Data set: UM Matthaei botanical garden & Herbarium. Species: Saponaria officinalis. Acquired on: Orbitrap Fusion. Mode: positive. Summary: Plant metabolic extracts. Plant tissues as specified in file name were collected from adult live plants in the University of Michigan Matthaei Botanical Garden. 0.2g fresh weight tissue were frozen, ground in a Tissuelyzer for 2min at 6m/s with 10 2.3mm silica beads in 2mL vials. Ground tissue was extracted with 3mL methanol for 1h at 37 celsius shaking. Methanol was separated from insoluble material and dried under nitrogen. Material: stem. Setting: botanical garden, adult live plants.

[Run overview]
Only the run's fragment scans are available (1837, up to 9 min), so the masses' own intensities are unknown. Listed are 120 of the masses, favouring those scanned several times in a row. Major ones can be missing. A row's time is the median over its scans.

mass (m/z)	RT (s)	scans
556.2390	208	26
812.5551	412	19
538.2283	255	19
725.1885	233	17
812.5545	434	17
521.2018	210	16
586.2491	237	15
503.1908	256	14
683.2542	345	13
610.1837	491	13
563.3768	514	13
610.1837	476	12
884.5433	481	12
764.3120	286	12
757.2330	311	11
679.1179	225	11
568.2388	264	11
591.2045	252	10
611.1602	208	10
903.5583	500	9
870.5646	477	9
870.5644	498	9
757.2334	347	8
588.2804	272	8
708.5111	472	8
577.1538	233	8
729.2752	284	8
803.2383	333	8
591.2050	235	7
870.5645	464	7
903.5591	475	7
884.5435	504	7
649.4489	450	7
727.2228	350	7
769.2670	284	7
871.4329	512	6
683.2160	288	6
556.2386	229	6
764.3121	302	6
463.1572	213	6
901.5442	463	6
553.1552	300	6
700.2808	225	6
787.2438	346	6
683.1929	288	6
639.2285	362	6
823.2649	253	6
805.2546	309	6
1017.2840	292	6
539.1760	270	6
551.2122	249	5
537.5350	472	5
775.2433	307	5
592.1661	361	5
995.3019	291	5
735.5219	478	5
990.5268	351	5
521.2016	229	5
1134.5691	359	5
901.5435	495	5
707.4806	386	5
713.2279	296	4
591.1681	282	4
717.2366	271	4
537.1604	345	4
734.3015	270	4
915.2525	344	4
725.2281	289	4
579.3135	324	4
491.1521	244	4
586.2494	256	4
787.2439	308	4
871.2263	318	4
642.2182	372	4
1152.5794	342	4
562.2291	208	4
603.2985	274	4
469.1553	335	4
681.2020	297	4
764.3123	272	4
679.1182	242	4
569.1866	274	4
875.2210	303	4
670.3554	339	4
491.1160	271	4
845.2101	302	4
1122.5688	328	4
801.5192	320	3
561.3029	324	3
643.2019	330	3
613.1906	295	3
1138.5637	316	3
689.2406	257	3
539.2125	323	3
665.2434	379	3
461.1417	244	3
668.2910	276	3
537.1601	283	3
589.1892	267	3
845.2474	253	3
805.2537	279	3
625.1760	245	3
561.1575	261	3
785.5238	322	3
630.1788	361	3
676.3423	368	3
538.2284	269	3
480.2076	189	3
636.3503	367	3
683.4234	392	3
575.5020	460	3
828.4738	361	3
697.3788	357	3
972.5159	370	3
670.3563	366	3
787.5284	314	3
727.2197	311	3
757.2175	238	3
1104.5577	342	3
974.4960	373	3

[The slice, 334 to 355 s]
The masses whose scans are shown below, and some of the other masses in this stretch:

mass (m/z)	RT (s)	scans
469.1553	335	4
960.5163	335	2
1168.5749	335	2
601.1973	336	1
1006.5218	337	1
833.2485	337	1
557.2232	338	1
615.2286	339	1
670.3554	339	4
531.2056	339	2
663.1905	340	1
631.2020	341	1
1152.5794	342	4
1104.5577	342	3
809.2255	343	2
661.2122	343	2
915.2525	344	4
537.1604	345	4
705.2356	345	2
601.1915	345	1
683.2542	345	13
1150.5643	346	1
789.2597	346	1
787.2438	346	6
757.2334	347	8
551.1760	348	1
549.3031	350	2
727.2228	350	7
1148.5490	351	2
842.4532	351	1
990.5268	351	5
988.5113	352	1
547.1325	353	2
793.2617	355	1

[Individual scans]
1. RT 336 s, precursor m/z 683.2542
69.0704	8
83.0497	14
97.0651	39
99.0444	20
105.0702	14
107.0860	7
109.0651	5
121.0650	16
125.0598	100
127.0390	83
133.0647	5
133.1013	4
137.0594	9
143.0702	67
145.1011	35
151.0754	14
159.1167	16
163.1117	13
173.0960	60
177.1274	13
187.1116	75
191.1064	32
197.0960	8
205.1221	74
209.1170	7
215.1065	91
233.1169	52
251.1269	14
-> Best ion formula, uncertain: C32H43O16+. Confidence 0.81.
Peak assignments:
  m/z 251.1269 C14H19O4+
  m/z 233.1169 C14H17O3+
  m/z 215.1065 C14H15O2+
  m/z 209.1170 C12H17O3+
  m/z 205.1221 C13H17O2+
  m/z 197.0960 C14H13O+
  m/z 191.1064 C12H15O2+
  m/z 187.1116 C13H15O+
  m/z 177.1274 C12H17O+
  m/z 173.0960 C12H13O+
  m/z 163.1117 C11H15O+
  m/z 159.1167 C12H15+
  m/z 151.0754 C9H11O2+
  m/z 145.1011 C11H13+
  m/z 143.0702 C7H11O3+
  m/z 137.0594 C8H9O2+
  m/z 133.0647 C9H9O+
  m/z 125.0598 C7H9O2+
  m/z 121.0650 C8H9O+
  m/z 109.0651 C7H9O+
  m/z 107.0860 C8H11+
  m/z 105.0702 C8H9+
  m/z 99.0444 C5H7O2+
  m/z 97.0651 C6H9O+
  m/z 83.0497 C5H7O+
  m/z 69.0704 C5H9+

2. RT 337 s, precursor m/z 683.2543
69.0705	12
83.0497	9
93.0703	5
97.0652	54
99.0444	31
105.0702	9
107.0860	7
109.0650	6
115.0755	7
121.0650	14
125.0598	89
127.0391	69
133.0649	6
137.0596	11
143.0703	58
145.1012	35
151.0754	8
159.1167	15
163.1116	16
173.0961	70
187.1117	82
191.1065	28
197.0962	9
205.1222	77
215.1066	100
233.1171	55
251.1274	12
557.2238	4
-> Best ion formula, uncertain: C32H43O16+. Confidence 0.81.
Peak assignments:
  m/z 557.2238 C26H37O13+
  m/z 251.1274 C14H19O4+
  m/z 233.1171 C14H17O3+
  m/z 215.1066 C14H15O2+
  m/z 205.1222 C13H17O2+
  m/z 197.0962 C14H13O+
  m/z 191.1065 C12H15O2+
  m/z 187.1117 C13H15O+
  m/z 173.0961 C12H13O+
  m/z 163.1116 C11H15O+
  m/z 159.1167 C12H15+
  m/z 151.0754 C9H11O2+
  m/z 145.1012 C11H13+
  m/z 143.0703 C7H11O3+
  m/z 137.0596 C8H9O2+
  m/z 133.0649 C9H9O+
  m/z 125.0598 C7H9O2+
  m/z 121.0650 C8H9O+
  m/z 115.0755 C6H11O2+
  m/z 109.0650 C7H9O+
  m/z 107.0860 C8H11+
  m/z 105.0702 C8H9+
  m/z 99.0444 C5H7O2+
  m/z 97.0652 C6H9O+
  m/z 93.0703 C7H9+
  m/z 83.0497 C5H7O+
  m/z 69.0705 C5H9+

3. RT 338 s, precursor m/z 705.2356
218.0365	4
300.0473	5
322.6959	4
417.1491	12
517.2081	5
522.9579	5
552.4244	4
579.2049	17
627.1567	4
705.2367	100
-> Likely formula C32H42O16 ([M+Na]+, ion C32H42NaO16+). A better scan would help confirm this. Confidence 0.87.
Peak assignments:
  m/z 705.2367 C32H42NaO16+ (precursor)
  m/z 579.2049 C26H36NaO13+
  m/z 517.2081 C27H33O10+
  m/z 300.0473 C12H12O9+•

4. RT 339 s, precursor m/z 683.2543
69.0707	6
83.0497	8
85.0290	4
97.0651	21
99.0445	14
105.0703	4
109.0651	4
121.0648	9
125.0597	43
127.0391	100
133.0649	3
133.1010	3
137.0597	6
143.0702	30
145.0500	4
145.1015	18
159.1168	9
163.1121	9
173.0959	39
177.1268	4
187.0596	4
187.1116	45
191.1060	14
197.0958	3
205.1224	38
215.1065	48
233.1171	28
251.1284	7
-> Elutes with scan 3, and the two masses fit one molecule, C32H42O16, as [M+Na]+ there and [M+H]+ here. That would make the ion C32H43O16+.
Peak assignments:
  m/z 251.1284 C14H19O4+
  m/z 233.1171 C14H17O3+
  m/z 215.1065 C14H15O2+
  m/z 205.1224 C13H17O2+
  m/z 191.1060 C12H15O2+
  m/z 187.1116 C13H15O+
  m/z 187.0596 C8H11O5+
  m/z 173.0959 C12H13O+
  m/z 163.1121 C11H15O+
  m/z 159.1168 C12H15+
  m/z 145.1015 C11H13+
  m/z 143.0702 C7H11O3+
  m/z 137.0597 C8H9O2+
  m/z 125.0597 C7H9O2+
  m/z 121.0648 C8H9O+
  m/z 109.0651 C7H9O+
  m/z 99.0445 C5H7O2+
  m/z 97.0651 C6H9O+
  m/z 83.0497 C5H7O+
  m/z 69.0707 C5H9+

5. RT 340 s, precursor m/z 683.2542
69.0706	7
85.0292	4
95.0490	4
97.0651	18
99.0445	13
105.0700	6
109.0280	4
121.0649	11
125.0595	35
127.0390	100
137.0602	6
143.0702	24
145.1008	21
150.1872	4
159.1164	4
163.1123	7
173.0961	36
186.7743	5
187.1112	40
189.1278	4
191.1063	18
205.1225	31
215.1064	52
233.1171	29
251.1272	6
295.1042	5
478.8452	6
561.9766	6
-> Appears at about the same time as scan 3, and the two masses fit one molecule, C32H42O16, as [M+Na]+ there and [M+H]+ here. The ion is then C32H43O16+.
Peak assignments:
  m/z 251.1272 C14H19O4+
  m/z 233.1171 C14H17O3+
  m/z 215.1064 C14H15O2+
  m/z 205.1225 C13H17O2+
  m/z 191.1063 C12H15O2+
  m/z 189.1278 C13H17O+
  m/z 187.1112 C13H15O+
  m/z 173.0961 C12H13O+
  m/z 163.1123 C11H15O+
  m/z 159.1164 C12H15+
  m/z 145.1008 C11H13+
  m/z 143.0702 C7H11O3+
  m/z 137.0602 C8H9O2+
  m/z 125.0595 C7H9O2+
  m/z 121.0649 C8H9O+
  m/z 109.0280 C6H5O2+
  m/z 105.0700 C8H9+
  m/z 99.0445 C5H7O2+
  m/z 97.0651 C6H9O+
  m/z 85.0292 C4H5O2+
  m/z 69.0706 C5H9+

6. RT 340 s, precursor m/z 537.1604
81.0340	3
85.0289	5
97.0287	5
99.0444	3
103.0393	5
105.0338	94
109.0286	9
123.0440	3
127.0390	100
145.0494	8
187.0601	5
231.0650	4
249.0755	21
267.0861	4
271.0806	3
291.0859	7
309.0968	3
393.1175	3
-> Likely formula C25H28O13 ([M+H]+, ion C25H29O13+). Confidence 0.95. Likely class: Benzene and substituted derivatives.
Peak assignments:
  m/z 291.0859 C15H15O6+
  m/z 249.0755 C13H13O5+
  m/z 231.0650 C13H11O4+
  m/z 187.0601 C8H11O5+
  m/z 145.0494 C6H9O4+
  m/z 109.0286 C6H5O2+
  m/z 105.0338 C7H5O+
  m/z 103.0393 C4H7O3+
  m/z 97.0287 C5H5O2+
  m/z 85.0289 C4H5O2+

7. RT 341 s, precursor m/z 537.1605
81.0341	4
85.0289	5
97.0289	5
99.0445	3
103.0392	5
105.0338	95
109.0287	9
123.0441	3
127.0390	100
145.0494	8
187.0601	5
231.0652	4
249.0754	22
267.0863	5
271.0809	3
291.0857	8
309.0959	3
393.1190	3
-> Likely formula C25H28O13 ([M+H]+, ion C25H29O13+). Confidence 0.95. Likely class: Benzene and substituted derivatives.
Peak assignments:
  m/z 291.0857 C15H15O6+
  m/z 267.0863 C13H15O6+
  m/z 249.0754 C13H13O5+
  m/z 187.0601 C8H11O5+
  m/z 145.0494 C6H9O4+
  m/z 109.0287 C6H5O2+
  m/z 105.0338 C7H5O+
  m/z 103.0392 C4H7O3+
  m/z 97.0289 C5H5O2+
  m/z 85.0289 C4H5O2+

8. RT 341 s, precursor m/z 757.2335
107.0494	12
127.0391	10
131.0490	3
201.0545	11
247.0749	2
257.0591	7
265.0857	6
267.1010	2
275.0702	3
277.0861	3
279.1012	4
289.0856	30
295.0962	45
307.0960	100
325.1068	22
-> Best ion formula, uncertain: C36H38N4NaO13+. This ion alone may not settle the call. Confidence 0.71.
Peak assignments:
  m/z 289.0856 C19H13O3+
  m/z 265.0857 C17H13O3+
  m/z 201.0545 C12H9O3+
  m/z 107.0494 C7H7O+

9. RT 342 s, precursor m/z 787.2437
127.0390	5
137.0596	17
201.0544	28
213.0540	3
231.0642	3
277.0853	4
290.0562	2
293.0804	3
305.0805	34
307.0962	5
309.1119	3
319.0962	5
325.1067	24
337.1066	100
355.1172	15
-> By mass alone: 137.0596 C8H9O2+. No formula scored well. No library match.

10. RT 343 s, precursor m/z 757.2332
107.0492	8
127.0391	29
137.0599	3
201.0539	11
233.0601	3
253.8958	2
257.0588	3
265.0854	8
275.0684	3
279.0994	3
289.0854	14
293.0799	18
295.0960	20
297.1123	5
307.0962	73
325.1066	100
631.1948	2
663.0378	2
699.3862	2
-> By mass alone: 107.0492 C7H7O+. No formula scored well. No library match.

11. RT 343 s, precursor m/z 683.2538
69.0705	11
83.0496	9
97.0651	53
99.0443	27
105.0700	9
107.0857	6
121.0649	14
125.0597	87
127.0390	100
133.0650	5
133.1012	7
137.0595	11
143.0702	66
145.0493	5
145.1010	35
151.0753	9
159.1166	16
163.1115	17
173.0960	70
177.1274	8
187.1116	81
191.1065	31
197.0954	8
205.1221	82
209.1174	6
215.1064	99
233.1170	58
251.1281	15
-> Appears at about the same time as scan 3, and together they fit one molecule, C32H42O16, as [M+Na]+ there and [M+H]+ here. The ion is then C32H43O16+.
Peak assignments:
  m/z 251.1281 C14H19O4+
  m/z 233.1170 C14H17O3+
  m/z 215.1064 C14H15O2+
  m/z 209.1174 C12H17O3+
  m/z 205.1221 C13H17O2+
  m/z 197.0954 C14H13O+
  m/z 191.1065 C12H15O2+
  m/z 187.1116 C13H15O+
  m/z 177.1274 C12H17O+
  m/z 173.0960 C12H13O+
  m/z 163.1115 C11H15O+
  m/z 159.1166 C12H15+
  m/z 151.0753 C9H11O2+
  m/z 145.1010 C11H13+
  m/z 145.0493 C6H9O4+
  m/z 143.0702 C7H11O3+
  m/z 137.0595 C8H9O2+
  m/z 133.1012 C10H13+
  m/z 133.0650 C9H9O+
  m/z 125.0597 C7H9O2+
  m/z 121.0649 C8H9O+
  m/z 107.0857 C8H11+
  m/z 105.0700 C8H9+
  m/z 99.0443 C5H7O2+
  m/z 97.0651 C6H9O+
  m/z 83.0496 C5H7O+
  m/z 69.0705 C5H9+

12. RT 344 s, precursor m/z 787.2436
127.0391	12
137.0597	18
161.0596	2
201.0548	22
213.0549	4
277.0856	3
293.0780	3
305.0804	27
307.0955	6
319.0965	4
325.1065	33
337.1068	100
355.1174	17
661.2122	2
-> By mass alone: 137.0597 C8H9O2+. No formula scored well. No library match.

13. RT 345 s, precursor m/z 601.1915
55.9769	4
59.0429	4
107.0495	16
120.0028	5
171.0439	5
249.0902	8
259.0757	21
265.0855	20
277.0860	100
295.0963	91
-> Best ion formula, uncertain: C30H33O13+. Confidence 0.51.
Peak assignments:
  m/z 295.0963 C18H15O4+
  m/z 277.0860 C18H13O3+
  m/z 265.0855 C17H13O3+
  m/z 259.0757 C18H11O2+
  m/z 249.0902 C17H13O2+
  m/z 171.0439 C11H7O2+
  m/z 107.0495 C7H7O+

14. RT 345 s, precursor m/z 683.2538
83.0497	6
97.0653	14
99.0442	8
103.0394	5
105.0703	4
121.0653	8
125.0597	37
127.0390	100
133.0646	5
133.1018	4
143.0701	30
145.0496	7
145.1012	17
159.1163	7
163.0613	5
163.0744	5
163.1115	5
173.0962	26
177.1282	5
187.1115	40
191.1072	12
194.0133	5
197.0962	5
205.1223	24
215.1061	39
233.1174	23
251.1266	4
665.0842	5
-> Comes out with scan 3, and together they fit one molecule, C32H42O16, as [M+Na]+ there and [M+H]+ here. The ion is then C32H43O16+.
Peak assignments:
  m/z 233.1174 C14H17O3+
  m/z 215.1061 C14H15O2+
  m/z 205.1223 C13H17O2+
  m/z 197.0962 C14H13O+
  m/z 191.1072 C12H15O2+
  m/z 187.1115 C13H15O+
  m/z 177.1282 C12H17O+
  m/z 173.0962 C12H13O+
  m/z 163.1115 C11H15O+
  m/z 163.0744 C10H11O2+
  m/z 159.1163 C12H15+
  m/z 145.1012 C11H13+
  m/z 145.0496 C6H9O4+
  m/z 143.0701 C7H11O3+
  m/z 133.1018 C10H13+
  m/z 133.0646 C9H9O+
  m/z 125.0597 C7H9O2+
  m/z 121.0653 C8H9O+
  m/z 105.0703 C8H9+
  m/z 103.0394 C4H7O3+
  m/z 99.0442 C5H7O2+
  m/z 97.0653 C6H9O+
  m/z 83.0497 C5H7O+

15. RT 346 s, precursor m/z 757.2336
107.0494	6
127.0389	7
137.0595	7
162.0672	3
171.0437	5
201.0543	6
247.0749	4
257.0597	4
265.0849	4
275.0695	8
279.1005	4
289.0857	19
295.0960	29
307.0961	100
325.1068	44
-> Best ion formula, uncertain: C36H38N4NaO13+. This ion alone may not settle the call. Confidence 0.66.
Peak assignments:
  m/z 289.0857 C19H13O3+
  m/z 275.0695 C18H11O3+
  m/z 247.0749 C17H11O2+
  m/z 201.0543 C12H9O3+
  m/z 171.0437 C11H7O2+
  m/z 137.0595 C8H9O2+
  m/z 107.0494 C7H7O+

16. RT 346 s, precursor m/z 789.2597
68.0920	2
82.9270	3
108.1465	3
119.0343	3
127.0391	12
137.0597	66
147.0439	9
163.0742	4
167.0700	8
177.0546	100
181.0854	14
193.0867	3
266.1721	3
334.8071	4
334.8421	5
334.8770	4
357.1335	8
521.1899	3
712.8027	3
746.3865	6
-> Best ion formula, uncertain: C38H45O18+. Confidence 0.54.
Peak assignments:
  m/z 357.1335 C20H21O6+
  m/z 181.0854 C10H13O3+
  m/z 177.0546 C10H9O3+
  m/z 167.0700 C9H11O3+
  m/z 147.0439 C9H7O2+
  m/z 137.0597 C8H9O2+

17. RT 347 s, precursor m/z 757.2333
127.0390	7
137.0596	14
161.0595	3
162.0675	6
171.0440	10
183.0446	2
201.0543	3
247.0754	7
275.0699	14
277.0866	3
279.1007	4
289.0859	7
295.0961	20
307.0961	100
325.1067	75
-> Best ion formula, uncertain: C36H38N4NaO13+. This ion alone may not settle the call. Confidence 0.69.
Peak assignments:
  m/z 289.0859 C19H13O3+
  m/z 279.1007 C18H15O3+
  m/z 275.0699 C18H11O3+
  m/z 247.0754 C17H11O2+
  m/z 171.0440 C11H7O2+
  m/z 137.0596 C8H9O2+

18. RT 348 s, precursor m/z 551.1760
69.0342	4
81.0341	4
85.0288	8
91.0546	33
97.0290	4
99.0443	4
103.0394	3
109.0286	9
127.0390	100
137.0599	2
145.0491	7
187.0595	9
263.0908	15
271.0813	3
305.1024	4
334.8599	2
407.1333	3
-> Likely formula C26H30O13 ([M+H]+, ion C26H31O13+). Confidence 0.71.
Peak assignments:
  m/z 305.1024 C16H17O6+
  m/z 263.0908 C14H15O5+
  m/z 187.0595 C8H11O5+
  m/z 145.0491 C6H9O4+
  m/z 109.0286 C6H5O2+
  m/z 91.0546 C7H7+
  m/z 85.0288 C4H5O2+
  m/z 81.0341 C5H5O+
Structure candidates for C26H30O13 [M+H]+, most likely first:
  COc1cc(C=Cc2ccc(OC3OC(COC(=O)CC(C)(O)CC(=O)O)C(O)C(O)C3O)cc2)oc(=O)c1 (0.14)
  Cc1occc(=O)c1OC1OC(COC(=O)CC(C)(O)CC(=O)O)C(O)C(O)C1OC(=O)Cc1ccccc1 (in silico) (0.05)
  other (0.81)

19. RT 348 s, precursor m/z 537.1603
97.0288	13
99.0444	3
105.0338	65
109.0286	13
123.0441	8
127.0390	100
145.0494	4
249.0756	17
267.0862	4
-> The ion is C25H29O13+. Confidence 0.95. Likely class: Benzene and substituted derivatives.
Peak assignments:
  m/z 267.0862 C13H15O6+
  m/z 249.0756 C13H13O5+
  m/z 123.0441 C7H7O2+
  m/z 109.0286 C6H5O2+
  m/z 105.0338 C7H5O+
  m/z 97.0288 C5H5O2+

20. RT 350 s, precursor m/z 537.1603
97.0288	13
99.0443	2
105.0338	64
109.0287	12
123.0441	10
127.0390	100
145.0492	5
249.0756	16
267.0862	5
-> The ion is C25H29O13+. Confidence 0.95. Likely class: Benzene and substituted derivatives.
Peak assignments:
  m/z 267.0862 C13H15O6+
  m/z 249.0756 C13H13O5+
  m/z 145.0492 C6H9O4+
  m/z 123.0441 C7H7O2+
  m/z 109.0287 C6H5O2+
  m/z 105.0338 C7H5O+
  m/z 97.0288 C5H5O2+

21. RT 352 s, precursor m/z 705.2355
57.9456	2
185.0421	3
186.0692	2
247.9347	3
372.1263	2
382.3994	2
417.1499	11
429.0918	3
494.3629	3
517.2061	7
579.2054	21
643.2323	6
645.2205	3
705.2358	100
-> Best ion formula, uncertain: C32H42NaO16+. This ion alone may not settle the call.

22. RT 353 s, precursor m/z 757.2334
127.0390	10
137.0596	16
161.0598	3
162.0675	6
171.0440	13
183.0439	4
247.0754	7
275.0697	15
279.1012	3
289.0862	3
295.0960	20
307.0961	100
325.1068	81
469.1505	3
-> Formula C37H40O17 ([M+H]+), rings plus double bonds: 18. No structure assigned.
Peak assignments:
  m/z 325.1068 C19H17O5+
  m/z 307.0961 C19H15O4+
  m/z 295.0960 C18H15O4+
  m/z 275.0697 C18H11O3+
  m/z 247.0754 C17H11O2+
  m/z 171.0440 C11H7O2+
  m/z 137.0596 C8H9O2+

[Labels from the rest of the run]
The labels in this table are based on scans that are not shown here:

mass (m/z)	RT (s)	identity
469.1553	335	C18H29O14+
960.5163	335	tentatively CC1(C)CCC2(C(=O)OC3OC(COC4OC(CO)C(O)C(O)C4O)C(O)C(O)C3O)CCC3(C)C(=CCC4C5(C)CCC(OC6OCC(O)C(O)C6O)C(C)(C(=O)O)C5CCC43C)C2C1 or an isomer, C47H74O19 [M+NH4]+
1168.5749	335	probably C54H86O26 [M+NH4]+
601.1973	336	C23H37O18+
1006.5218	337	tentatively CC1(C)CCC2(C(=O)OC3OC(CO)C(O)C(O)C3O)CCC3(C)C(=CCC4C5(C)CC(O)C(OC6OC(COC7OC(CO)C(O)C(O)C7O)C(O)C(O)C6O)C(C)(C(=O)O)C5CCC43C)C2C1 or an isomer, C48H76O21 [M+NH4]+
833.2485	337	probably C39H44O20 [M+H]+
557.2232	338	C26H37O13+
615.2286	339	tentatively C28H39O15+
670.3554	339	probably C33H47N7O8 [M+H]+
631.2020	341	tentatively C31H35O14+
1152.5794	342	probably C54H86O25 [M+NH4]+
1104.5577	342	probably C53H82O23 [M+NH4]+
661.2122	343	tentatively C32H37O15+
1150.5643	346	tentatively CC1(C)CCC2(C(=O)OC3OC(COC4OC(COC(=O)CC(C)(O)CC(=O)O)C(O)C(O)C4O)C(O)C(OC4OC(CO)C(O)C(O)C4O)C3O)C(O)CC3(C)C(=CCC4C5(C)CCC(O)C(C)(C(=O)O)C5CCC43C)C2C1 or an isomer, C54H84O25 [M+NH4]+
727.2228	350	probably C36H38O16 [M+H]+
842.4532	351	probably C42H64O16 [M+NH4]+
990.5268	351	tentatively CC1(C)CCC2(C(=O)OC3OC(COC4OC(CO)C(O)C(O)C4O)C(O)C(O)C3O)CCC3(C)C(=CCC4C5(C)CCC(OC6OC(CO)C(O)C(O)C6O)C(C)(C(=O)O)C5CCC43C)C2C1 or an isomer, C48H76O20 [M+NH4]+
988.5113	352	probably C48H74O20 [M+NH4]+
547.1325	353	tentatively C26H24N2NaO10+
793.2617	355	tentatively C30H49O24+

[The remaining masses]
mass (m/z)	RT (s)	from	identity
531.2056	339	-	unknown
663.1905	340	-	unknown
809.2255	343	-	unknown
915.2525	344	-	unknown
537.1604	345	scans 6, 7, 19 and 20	probably C25H28O13 [M+H]+
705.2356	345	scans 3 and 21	probably C32H42O16 [M+Na]+
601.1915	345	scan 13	tentatively C30H33O13+
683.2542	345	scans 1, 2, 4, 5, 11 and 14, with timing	probably [M+H]+ of the molecule that gives 705.2356 (C32H42O16)
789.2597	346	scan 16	tentatively C38H45O18+
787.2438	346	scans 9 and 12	unknown
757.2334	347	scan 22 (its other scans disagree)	probably C37H40O17 [M+H]+
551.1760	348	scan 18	probably C26H30O13 [M+H]+
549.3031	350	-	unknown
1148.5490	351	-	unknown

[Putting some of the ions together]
- At 345 s, 2 masses probably come from one molecule, C32H42O16: 705.2356 [M+Na]+ and 683.2542 [M+H]+.